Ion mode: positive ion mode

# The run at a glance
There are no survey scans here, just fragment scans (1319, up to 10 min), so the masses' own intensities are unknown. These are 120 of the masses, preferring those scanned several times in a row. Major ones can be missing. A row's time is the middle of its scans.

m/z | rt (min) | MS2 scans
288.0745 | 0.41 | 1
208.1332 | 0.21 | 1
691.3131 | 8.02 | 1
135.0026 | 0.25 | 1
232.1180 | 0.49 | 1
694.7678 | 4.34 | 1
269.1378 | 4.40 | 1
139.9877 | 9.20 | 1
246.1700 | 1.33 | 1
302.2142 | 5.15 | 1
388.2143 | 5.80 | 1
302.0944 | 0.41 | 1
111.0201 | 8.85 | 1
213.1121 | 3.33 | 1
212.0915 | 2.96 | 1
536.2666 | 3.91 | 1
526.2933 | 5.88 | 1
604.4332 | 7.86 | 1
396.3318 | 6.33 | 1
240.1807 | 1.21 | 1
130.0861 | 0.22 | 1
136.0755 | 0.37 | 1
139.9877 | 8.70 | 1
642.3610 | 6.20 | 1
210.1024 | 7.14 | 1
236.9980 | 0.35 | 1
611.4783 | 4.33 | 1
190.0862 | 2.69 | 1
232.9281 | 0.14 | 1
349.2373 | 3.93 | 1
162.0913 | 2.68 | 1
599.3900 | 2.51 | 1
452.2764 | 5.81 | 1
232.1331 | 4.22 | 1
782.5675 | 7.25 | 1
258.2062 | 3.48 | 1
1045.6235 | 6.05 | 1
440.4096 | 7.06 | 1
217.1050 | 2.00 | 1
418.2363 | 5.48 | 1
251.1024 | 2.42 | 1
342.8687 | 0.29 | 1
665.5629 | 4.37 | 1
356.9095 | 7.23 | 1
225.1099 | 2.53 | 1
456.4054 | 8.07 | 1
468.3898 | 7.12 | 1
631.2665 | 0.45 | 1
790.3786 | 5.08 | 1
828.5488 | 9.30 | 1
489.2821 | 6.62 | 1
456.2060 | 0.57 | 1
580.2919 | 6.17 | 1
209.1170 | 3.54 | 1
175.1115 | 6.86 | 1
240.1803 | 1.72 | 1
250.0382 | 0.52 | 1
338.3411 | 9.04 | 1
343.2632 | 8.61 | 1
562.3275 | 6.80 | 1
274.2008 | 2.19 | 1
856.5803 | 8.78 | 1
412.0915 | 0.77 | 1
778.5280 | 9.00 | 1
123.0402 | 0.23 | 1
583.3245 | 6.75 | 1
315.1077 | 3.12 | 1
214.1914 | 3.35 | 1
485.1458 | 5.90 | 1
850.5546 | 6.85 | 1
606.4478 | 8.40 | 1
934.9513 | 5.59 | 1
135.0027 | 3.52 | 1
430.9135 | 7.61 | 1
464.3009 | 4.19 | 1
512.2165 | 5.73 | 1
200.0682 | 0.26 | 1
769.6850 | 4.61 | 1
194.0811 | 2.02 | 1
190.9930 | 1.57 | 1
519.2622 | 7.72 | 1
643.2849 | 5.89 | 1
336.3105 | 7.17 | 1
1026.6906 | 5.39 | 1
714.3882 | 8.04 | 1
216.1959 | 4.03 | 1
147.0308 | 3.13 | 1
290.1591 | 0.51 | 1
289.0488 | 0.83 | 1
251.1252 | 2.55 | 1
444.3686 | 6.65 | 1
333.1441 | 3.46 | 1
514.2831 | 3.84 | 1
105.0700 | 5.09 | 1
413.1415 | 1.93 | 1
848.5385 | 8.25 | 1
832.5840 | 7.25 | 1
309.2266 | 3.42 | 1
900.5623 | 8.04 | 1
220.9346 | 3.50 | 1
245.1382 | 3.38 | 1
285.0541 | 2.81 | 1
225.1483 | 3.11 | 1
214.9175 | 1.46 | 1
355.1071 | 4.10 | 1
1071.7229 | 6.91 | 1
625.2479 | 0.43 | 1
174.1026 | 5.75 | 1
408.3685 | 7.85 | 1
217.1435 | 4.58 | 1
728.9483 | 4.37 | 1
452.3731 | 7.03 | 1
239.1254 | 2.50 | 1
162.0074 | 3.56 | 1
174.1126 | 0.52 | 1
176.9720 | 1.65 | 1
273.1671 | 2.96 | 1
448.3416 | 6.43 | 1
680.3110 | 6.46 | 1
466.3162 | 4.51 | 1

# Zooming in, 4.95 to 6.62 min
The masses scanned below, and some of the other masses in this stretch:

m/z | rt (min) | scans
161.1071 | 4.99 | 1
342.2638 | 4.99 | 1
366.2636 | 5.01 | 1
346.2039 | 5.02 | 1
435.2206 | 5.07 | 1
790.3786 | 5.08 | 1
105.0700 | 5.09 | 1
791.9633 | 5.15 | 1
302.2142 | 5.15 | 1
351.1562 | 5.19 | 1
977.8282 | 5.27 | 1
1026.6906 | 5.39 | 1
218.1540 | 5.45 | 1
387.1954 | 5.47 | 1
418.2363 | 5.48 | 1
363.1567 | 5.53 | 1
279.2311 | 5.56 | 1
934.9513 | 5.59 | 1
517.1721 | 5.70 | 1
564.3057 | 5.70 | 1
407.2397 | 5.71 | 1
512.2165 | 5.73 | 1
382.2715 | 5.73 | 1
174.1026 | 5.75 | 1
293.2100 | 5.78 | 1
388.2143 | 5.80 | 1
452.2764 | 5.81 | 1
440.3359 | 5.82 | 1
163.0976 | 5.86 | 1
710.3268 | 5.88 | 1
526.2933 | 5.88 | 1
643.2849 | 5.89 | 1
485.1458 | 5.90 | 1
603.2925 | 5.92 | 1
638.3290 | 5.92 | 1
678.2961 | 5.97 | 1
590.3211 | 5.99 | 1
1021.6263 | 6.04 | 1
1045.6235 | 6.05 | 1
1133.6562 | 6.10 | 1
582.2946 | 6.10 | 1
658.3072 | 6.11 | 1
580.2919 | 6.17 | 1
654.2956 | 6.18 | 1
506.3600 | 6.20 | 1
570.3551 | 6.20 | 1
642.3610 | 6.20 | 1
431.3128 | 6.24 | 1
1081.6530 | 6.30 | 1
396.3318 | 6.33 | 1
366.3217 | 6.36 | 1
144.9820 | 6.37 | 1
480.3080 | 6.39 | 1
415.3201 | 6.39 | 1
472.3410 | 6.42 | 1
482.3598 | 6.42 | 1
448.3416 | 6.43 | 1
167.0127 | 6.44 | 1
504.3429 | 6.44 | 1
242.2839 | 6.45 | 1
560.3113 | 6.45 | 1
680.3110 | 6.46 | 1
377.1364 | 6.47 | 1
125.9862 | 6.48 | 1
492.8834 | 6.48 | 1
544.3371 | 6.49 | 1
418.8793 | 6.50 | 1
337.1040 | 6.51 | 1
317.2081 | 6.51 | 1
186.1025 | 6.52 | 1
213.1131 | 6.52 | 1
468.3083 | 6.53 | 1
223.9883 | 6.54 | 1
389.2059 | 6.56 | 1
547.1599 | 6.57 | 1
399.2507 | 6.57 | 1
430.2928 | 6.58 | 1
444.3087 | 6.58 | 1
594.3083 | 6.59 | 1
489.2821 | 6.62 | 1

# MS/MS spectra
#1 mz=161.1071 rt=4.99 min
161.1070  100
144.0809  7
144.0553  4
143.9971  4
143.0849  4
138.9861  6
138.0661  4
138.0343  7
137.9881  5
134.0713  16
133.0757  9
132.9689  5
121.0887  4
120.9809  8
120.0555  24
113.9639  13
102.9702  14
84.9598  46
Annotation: Tentative composition C10H13N2+. This spectrum alone may not be enough to confirm it.

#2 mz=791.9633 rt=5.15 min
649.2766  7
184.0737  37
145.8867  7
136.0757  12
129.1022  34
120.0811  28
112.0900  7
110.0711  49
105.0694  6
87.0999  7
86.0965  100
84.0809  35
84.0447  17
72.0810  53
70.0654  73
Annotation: Low-mass fragments fit 136.0757 C8H10NO+, 129.1022 C6H13N2O+, 120.0811 C8H10N+, 110.0711 C5H8N3+, 105.0694 C8H9+, 86.0965 C5H12N+, 84.0809 C5H10N+, 84.0447 C4H6NO+, 72.0810 C4H10N+, 70.0654 C4H8N+. Possible markers: 120.0811 (phenylalanine immonium), 110.0711 (histidine immonium), 84.0809 (lysine or pipecolate immonium).

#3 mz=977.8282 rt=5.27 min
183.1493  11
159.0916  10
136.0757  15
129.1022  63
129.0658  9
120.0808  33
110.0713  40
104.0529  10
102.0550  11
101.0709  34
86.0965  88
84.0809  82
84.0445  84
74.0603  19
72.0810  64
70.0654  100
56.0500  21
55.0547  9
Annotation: Low-mass fragments fit 159.0916 C10H11N2+, 136.0757 C8H10NO+, 129.1022 C6H13N2O+, 129.0658 C5H9N2O2+, 120.0808 C8H10N+, 110.0713 C5H8N3+, 102.0550 C4H8NO2+, 101.0709 C4H9N2O+, 86.0965 C5H12N+, 84.0809 C5H10N+, 84.0445 C4H6NO+, 74.0603 C3H8NO+, 72.0810 C4H10N+, 70.0654 C4H8N+, 56.0500 C3H6N+, 55.0547 C4H7+. Possible markers: 120.0808 (phenylalanine immonium), 110.0713 (histidine immonium), 86.0965 (leucine or isoleucine immonium).

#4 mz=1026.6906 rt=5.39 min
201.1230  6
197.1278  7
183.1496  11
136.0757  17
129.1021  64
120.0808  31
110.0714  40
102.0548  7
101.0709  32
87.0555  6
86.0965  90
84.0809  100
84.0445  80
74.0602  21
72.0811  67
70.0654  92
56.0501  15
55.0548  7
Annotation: Low-mass fragments fit 136.0757 C8H10NO+, 129.1021 C6H13N2O+, 120.0808 C8H10N+, 110.0714 C5H8N3+, 102.0548 C4H8NO2+, 101.0709 C4H9N2O+, 87.0555 C3H7N2O+, 86.0965 C5H12N+, 84.0809 C5H10N+, 84.0445 C4H6NO+, 74.0602 C3H8NO+, 72.0811 C4H10N+, 70.0654 C4H8N+, 56.0501 C3H6N+, 55.0548 C4H7+. Possible markers: 136.0757 (tyrosine immonium), 120.0808 (phenylalanine immonium), 110.0714 (histidine immonium).

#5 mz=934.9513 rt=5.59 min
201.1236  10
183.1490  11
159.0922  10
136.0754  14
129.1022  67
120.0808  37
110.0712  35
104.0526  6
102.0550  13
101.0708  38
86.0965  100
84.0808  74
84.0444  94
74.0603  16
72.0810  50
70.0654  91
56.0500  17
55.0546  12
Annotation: Low-mass fragments fit 159.0922 C10H11N2+, 136.0754 C8H10NO+, 129.1022 C6H13N2O+, 120.0808 C8H10N+, 110.0712 C5H8N3+, 102.0550 C4H8NO2+, 101.0708 C4H9N2O+, 86.0965 C5H12N+, 84.0808 C5H10N+, 84.0444 C4H6NO+, 74.0603 C3H8NO+, 72.0810 C4H10N+, 70.0654 C4H8N+, 56.0500 C3H6N+, 55.0546 C4H7+. Possible markers: 120.0808 (phenylalanine immonium), 110.0712 (histidine immonium), 86.0965 (leucine or isoleucine immonium).

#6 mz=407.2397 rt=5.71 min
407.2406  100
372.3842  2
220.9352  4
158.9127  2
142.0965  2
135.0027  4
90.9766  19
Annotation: Tentative composition C21H36NaO6+. This ion alone may not settle the call.

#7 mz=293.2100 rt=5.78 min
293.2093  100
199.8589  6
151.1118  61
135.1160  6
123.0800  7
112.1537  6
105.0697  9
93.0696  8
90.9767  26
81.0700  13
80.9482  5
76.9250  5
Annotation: Low-mass fragments fit 151.1118 C10H15O+, 105.0697 C8H9+, 93.0696 C7H9+, 81.0700 C6H9+.

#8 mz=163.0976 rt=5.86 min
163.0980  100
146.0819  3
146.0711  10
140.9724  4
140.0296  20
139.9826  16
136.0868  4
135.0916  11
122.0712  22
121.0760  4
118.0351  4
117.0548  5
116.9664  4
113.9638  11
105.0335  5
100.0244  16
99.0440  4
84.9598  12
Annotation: Tentative composition C8H11N4+. This spectrum alone may not be enough to confirm it.

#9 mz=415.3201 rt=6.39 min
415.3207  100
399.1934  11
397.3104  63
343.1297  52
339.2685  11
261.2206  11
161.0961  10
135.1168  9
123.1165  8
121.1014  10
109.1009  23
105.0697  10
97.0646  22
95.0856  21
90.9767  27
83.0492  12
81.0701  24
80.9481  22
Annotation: Ion C27H43O3+, likely [M+H]+ of C27H42O3; structure open. (p = 0.75). Class: Steroids and steroid derivatives.
Peaks:
- 81.0701 C6H9+
- 83.0492 C5H7O+
- 95.0856 C7H11+
- 97.0646 C6H9O+
- 105.0697 C8H9+
- 109.1009 C8H13+
- 121.1014 C9H13+
- 123.1165 C9H15+
- 135.1168 C10H15+
- 161.0961 C11H13O+
- 261.2206 C18H29O+
- 339.2685 C24H35O+ (C3H8O2 lost)
- 397.3104 C27H41O2+ (H2O lost)
- 415.3207 C27H43O3+ (precursor)

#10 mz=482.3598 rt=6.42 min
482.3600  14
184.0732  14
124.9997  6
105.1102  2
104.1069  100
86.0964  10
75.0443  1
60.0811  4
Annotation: [M+H]+ of LPC O-16:0, C24H52NO6P; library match, given at the level the spectrum supports. Compound class: ether lysophosphatidylcholine.
Peaks:
- 60.0811 C3H10N+
- 75.0443 C3H7O2+
- 86.0964 C5H12N+
- 104.1069 C5H14NO+
- 124.9997 C2H6O4P+
- 184.0732 C5H15NO4P+
- 482.3600 C24H53NO6P+ (precursor)

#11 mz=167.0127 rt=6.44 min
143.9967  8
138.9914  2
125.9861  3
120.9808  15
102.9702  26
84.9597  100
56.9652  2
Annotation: Likely inorganic or metal-containing ion. (p = 0.80)

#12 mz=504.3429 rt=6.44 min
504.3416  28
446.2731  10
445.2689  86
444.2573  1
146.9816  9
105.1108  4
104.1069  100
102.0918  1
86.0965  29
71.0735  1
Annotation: Elutes with scan 10, and together they fit one molecule, C24H52NO6P, as [M+H]+ there and [M+Na]+ here. A weak lead: LPC O-16:0, C24H52NO6P, [M+Na]+. (p = 0.64).
Peaks:
- 86.0965 C5H12N+
- 104.1069 C5H14NO+
- 146.9816 C2H5NaO4P+
- 445.2689 C21H43NaO6P+ (C3H9N lost)
- 504.3416 C24H52NNaO6P+ (precursor)

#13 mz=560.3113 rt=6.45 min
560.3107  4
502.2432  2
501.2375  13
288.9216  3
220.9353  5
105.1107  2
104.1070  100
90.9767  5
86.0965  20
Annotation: Likely the lipid LPC 18:1 (C26H52NO7P, [M+K]+). (p = 0.89).
Peaks:
- 86.0965 C5H12N+
- 104.1070 C5H14NO+
- 501.2375 C23H43KO7P+ (C3H9N lost)
- 560.3107 C26H52KNO7P+ (precursor)

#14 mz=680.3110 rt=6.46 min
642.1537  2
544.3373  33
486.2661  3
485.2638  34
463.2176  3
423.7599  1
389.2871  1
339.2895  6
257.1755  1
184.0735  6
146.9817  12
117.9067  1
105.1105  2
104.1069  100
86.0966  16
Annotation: Low-mass fragments fit 104.1069 C5H14NO+, 86.0966 C5H12N+. Possible markers: 104.1069 (choline).

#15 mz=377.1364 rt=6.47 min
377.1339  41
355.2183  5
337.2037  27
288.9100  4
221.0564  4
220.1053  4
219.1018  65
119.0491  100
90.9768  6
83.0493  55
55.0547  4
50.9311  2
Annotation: Tentative composition C21H22NaO5+. (p = 0.59). Class: Benzene and substituted derivatives.
Peaks:
- 83.0493 C5H7O+
- 119.0491 C8H7O+
- 219.1018 C13H15O3+
- 221.0564 C13H10NaO2+
- 377.1339 C21H22NaO5+ (precursor)

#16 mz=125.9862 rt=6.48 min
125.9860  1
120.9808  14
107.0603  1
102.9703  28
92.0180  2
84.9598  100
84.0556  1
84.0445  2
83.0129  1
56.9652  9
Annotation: Likely calcium adduct ion: CaC3H4NO2+. (p = 0.65)

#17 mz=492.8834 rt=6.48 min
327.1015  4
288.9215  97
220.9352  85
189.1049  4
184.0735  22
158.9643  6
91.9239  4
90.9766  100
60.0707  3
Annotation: Likely inorganic or metal-containing ion. (p = 0.80)

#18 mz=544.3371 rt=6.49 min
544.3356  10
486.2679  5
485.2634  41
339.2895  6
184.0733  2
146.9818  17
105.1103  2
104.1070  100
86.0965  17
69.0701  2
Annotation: Elutes with scan 13, and together they fit one molecule, C26H52NO7P, as [M+K]+ there and [M+Na]+ here. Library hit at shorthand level: LPC 18:1 | C26H52NO7P | [M+Na]+. The chain is known only by its carbons and double bonds. Class: lysophosphatidylcholine.
Peaks:
- 86.0965 C5H12N+
- 104.1070 C5H14NO+
- 146.9818 C2H5NaO4P+
- 339.2895 C21H39O3+
- 485.2634 C23H43NaO7P+ (C3H9N lost)
- 544.3356 C26H52NNaO7P+ (precursor)

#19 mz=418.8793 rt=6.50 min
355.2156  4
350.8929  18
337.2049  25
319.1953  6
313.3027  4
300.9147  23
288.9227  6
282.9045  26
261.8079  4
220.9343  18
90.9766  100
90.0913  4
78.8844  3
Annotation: Likely inorganic or metal-containing ion. (p = 0.80)

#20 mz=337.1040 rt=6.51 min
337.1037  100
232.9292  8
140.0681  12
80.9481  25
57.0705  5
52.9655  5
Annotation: Tentative composition C18H18NaO5+. This ion alone may not settle the call.

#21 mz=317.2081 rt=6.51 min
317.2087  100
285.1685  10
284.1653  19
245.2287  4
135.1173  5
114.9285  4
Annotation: The ion is C18H30NaO3+. This ion alone may not settle the call.

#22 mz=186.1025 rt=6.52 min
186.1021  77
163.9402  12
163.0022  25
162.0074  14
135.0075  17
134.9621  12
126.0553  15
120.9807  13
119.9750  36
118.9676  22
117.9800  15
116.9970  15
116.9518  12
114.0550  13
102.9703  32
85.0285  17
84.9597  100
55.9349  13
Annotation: Likely inorganic or metal-containing ion. This scan alone may not settle the call. (p = 0.78)

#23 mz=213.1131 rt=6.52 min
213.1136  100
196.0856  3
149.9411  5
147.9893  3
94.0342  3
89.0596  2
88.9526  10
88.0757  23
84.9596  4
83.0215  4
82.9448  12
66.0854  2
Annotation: Mass differences fit NH3 to 196.0856. Low-mass fragments fit 89.0596 C4H9O2+, 88.0757 C4H10NO+.

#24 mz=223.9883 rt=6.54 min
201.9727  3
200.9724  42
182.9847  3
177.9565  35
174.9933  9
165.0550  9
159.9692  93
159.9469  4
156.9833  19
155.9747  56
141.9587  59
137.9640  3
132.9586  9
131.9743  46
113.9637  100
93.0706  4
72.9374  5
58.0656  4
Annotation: Likely inorganic or metal-containing ion. (p = 0.80)

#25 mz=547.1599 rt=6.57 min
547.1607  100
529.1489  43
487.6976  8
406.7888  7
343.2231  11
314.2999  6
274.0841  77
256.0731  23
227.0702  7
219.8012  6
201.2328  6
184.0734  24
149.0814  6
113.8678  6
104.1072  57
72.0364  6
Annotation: The ion at 274.0841 would be the monomer if this is a proton-bound dimer. Mass differences fit H2O to 529.1489. Low-mass fragments fit 104.1072 C5H14NO+. Possible markers: 104.1072 (choline).

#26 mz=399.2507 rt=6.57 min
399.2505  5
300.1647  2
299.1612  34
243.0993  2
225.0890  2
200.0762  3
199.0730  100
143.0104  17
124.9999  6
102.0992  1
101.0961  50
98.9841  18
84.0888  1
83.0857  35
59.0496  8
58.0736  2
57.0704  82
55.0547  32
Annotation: [M+H]+ of C18H39O7P, probably Tri(butoxyethyl)phosphate, CCCCOCCOP(=O)(OCCOCCCC)OCCOCCCC. (p = 0.86). Class: Organic phosphoric acids and derivatives.
Possible structures for C18H39O7P [M+H]+ (probability):
- Tri(butoxyethyl)phosphate, CCCCOCCOP(=O)(OCCOCCCC)OCCOCCCC: 0.86
- other: 0.14
Peaks:
- 55.0547 C4H7+
- 57.0704 C4H9+ from *CCCC
- 59.0496 C3H7O+
- 83.0857 C6H11+
- 98.9841 H4O4P+
- 101.0961 C6H13O+ from *CCOCCCC
- 124.9999 C2H6O4P+
- 143.0104 C2H8O5P+
- 199.0730 C6H16O5P+
- 299.1612 C12H28O6P+ from *OP(=O)(OCCOCCCC)OCCOCCCC
- 399.2505 C18H40O7P+ (precursor)

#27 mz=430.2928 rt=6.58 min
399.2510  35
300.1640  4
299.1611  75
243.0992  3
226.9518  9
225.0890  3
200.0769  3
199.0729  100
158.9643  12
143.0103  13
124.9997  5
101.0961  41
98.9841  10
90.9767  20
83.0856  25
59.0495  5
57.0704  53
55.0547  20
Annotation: Tentative composition C19H45NO7P+. (p = 0.61).
Peaks:
- 55.0547 C4H7+
- 57.0704 C4H9+
- 59.0495 C3H7O+
- 83.0856 C6H11+
- 98.9841 H4O4P+
- 101.0961 C6H13O+
- 124.9997 C2H6O4P+
- 143.0103 C2H8O5P+
- 199.0729 C6H16O5P+
- 299.1611 C12H28O6P+
- 399.2510 C18H40O7P+ (CH5N lost)

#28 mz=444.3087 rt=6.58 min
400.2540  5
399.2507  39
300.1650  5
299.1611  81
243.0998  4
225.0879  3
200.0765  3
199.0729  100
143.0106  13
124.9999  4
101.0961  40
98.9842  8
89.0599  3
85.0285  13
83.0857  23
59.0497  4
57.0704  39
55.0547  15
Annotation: Ion C20H47NO7P+, likely [M+NH4]+ of C20H43O7P; structure open. (p = 0.88). Class: Organic phosphoric acids and derivatives.
Peaks:
- 55.0547 C4H7+
- 57.0704 C4H9+
- 83.0857 C6H11+
- 85.0285 C4H5O2+
- 98.9842 H4O4P+
- 101.0961 C6H13O+
- 124.9999 C2H6O4P+
- 143.0106 C2H8O5P+
- 199.0729 C6H16O5P+
- 299.1611 C12H28O6P+
- 399.2507 C18H40O7P+ (C2H7N lost)

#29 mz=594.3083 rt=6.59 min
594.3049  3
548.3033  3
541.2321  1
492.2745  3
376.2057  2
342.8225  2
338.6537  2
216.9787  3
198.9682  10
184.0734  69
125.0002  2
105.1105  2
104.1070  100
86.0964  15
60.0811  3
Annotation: Low-mass fragments fit 104.1070 C5H14NO+, 86.0964 C5H12N+. Possible markers: 104.1070 (choline).

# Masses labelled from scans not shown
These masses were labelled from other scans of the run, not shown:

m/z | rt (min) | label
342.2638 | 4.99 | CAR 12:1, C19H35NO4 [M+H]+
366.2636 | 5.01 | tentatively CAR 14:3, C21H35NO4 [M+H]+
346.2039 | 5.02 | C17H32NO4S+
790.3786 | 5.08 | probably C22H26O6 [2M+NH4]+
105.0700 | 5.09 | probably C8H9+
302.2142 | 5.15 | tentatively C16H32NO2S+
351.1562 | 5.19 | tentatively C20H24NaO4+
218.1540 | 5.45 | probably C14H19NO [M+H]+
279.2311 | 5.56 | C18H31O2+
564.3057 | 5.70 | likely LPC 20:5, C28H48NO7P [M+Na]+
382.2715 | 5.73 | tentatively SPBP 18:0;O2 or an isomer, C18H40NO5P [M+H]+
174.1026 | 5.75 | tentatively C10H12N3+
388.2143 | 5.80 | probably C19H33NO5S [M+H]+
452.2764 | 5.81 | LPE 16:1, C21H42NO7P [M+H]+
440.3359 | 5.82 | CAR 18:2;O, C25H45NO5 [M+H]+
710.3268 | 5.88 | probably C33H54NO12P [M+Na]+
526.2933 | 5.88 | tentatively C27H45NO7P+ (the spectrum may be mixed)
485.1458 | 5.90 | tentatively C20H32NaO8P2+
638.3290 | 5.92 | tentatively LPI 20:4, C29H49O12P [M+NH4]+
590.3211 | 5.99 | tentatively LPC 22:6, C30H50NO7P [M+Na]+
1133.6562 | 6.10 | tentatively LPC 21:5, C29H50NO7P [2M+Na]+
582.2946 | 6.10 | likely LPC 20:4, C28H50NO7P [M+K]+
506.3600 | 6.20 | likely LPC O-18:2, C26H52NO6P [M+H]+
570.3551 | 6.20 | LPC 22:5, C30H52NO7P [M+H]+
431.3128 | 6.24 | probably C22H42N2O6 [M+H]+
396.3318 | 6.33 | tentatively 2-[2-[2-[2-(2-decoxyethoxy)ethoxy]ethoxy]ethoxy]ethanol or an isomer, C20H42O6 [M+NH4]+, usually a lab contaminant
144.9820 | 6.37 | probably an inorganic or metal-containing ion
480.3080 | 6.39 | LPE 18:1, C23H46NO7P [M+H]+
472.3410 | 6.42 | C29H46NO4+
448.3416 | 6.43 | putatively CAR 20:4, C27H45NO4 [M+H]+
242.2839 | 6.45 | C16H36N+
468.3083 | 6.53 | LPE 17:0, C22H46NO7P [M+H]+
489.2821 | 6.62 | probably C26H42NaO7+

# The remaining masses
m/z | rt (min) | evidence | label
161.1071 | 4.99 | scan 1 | tentatively C10H13N2+
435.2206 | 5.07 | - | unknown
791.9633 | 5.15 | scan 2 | unknown
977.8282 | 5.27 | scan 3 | unknown
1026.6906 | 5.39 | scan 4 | unknown
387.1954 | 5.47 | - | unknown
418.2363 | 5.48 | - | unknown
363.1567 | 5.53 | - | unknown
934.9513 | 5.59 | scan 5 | unknown
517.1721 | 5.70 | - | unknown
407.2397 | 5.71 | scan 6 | tentatively C21H36NaO6+
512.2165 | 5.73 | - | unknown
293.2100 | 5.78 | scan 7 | unknown
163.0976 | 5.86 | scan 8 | tentatively C8H11N4+
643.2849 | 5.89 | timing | probably [M+Na]+ of the molecule that gives 638.3290 (tentatively LPI 20:4)
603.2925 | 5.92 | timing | probably [M+H-H2O]+ of the molecule that gives 638.3290 (tentatively LPI 20:4)
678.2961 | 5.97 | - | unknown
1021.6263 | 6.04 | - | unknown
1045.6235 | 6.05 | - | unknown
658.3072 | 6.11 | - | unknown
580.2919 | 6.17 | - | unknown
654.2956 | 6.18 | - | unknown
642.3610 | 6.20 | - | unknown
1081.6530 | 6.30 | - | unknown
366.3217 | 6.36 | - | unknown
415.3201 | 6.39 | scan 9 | probably C27H42O3 [M+H]+
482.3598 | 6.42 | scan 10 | putatively LPC O-16:0, C24H52NO6P [M+H]+
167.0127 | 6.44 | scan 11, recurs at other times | probably an inorganic or metal-containing ion (perhaps background, or a peak's tail)
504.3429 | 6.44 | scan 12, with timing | probably [M+Na]+ of the molecule that gives 482.3598 (putatively LPC O-16:0)
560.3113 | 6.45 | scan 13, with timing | probably [M+K]+ of the molecule that gives 544.3371 (putatively LPC 18:1)
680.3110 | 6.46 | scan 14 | unknown
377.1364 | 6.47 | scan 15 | tentatively C21H22NaO5+
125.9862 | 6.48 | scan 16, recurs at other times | probably a calcium adduct ion (perhaps background, or a peak's tail)
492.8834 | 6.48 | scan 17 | probably an inorganic or metal-containing ion
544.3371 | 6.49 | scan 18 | putatively LPC 18:1, C26H52NO7P [M+Na]+
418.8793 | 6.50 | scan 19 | probably an inorganic or metal-containing ion
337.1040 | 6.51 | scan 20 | tentatively C18H18NaO5+
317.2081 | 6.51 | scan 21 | probably C18H30NaO3+
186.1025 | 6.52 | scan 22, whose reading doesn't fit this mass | unknown
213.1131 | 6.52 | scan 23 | unknown
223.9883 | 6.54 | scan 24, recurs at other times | probably an inorganic or metal-containing ion (perhaps background, or a peak's tail)
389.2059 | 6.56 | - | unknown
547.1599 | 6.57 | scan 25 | unknown
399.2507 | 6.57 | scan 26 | likely Tri(butoxyethyl)phosphate, C18H39O7P [M+H]+, usually a lab contaminant
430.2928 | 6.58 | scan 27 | tentatively C19H45NO7P+
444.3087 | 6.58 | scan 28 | probably C20H43O7P [M+NH4]+
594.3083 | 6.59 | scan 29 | unknown

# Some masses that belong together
- At 5.92 min, 3 masses probably come from one molecule, tentatively LPI 20:4 (C29H49O12P): 638.3290 [M+NH4]+, 643.2849 [M+Na]+ and 603.2925 [M+H-H2O]+.
- At 6.42 min, 2 masses probably come from one molecule, putatively LPC O-16:0 (C24H52NO6P): 482.3598 [M+H]+ and 504.3429 [M+Na]+.
- At 6.49 min, 2 masses probably come from one molecule, putatively LPC 18:1 (C26H52NO7P): 544.3371 [M+Na]+ and 560.3113 [M+K]+.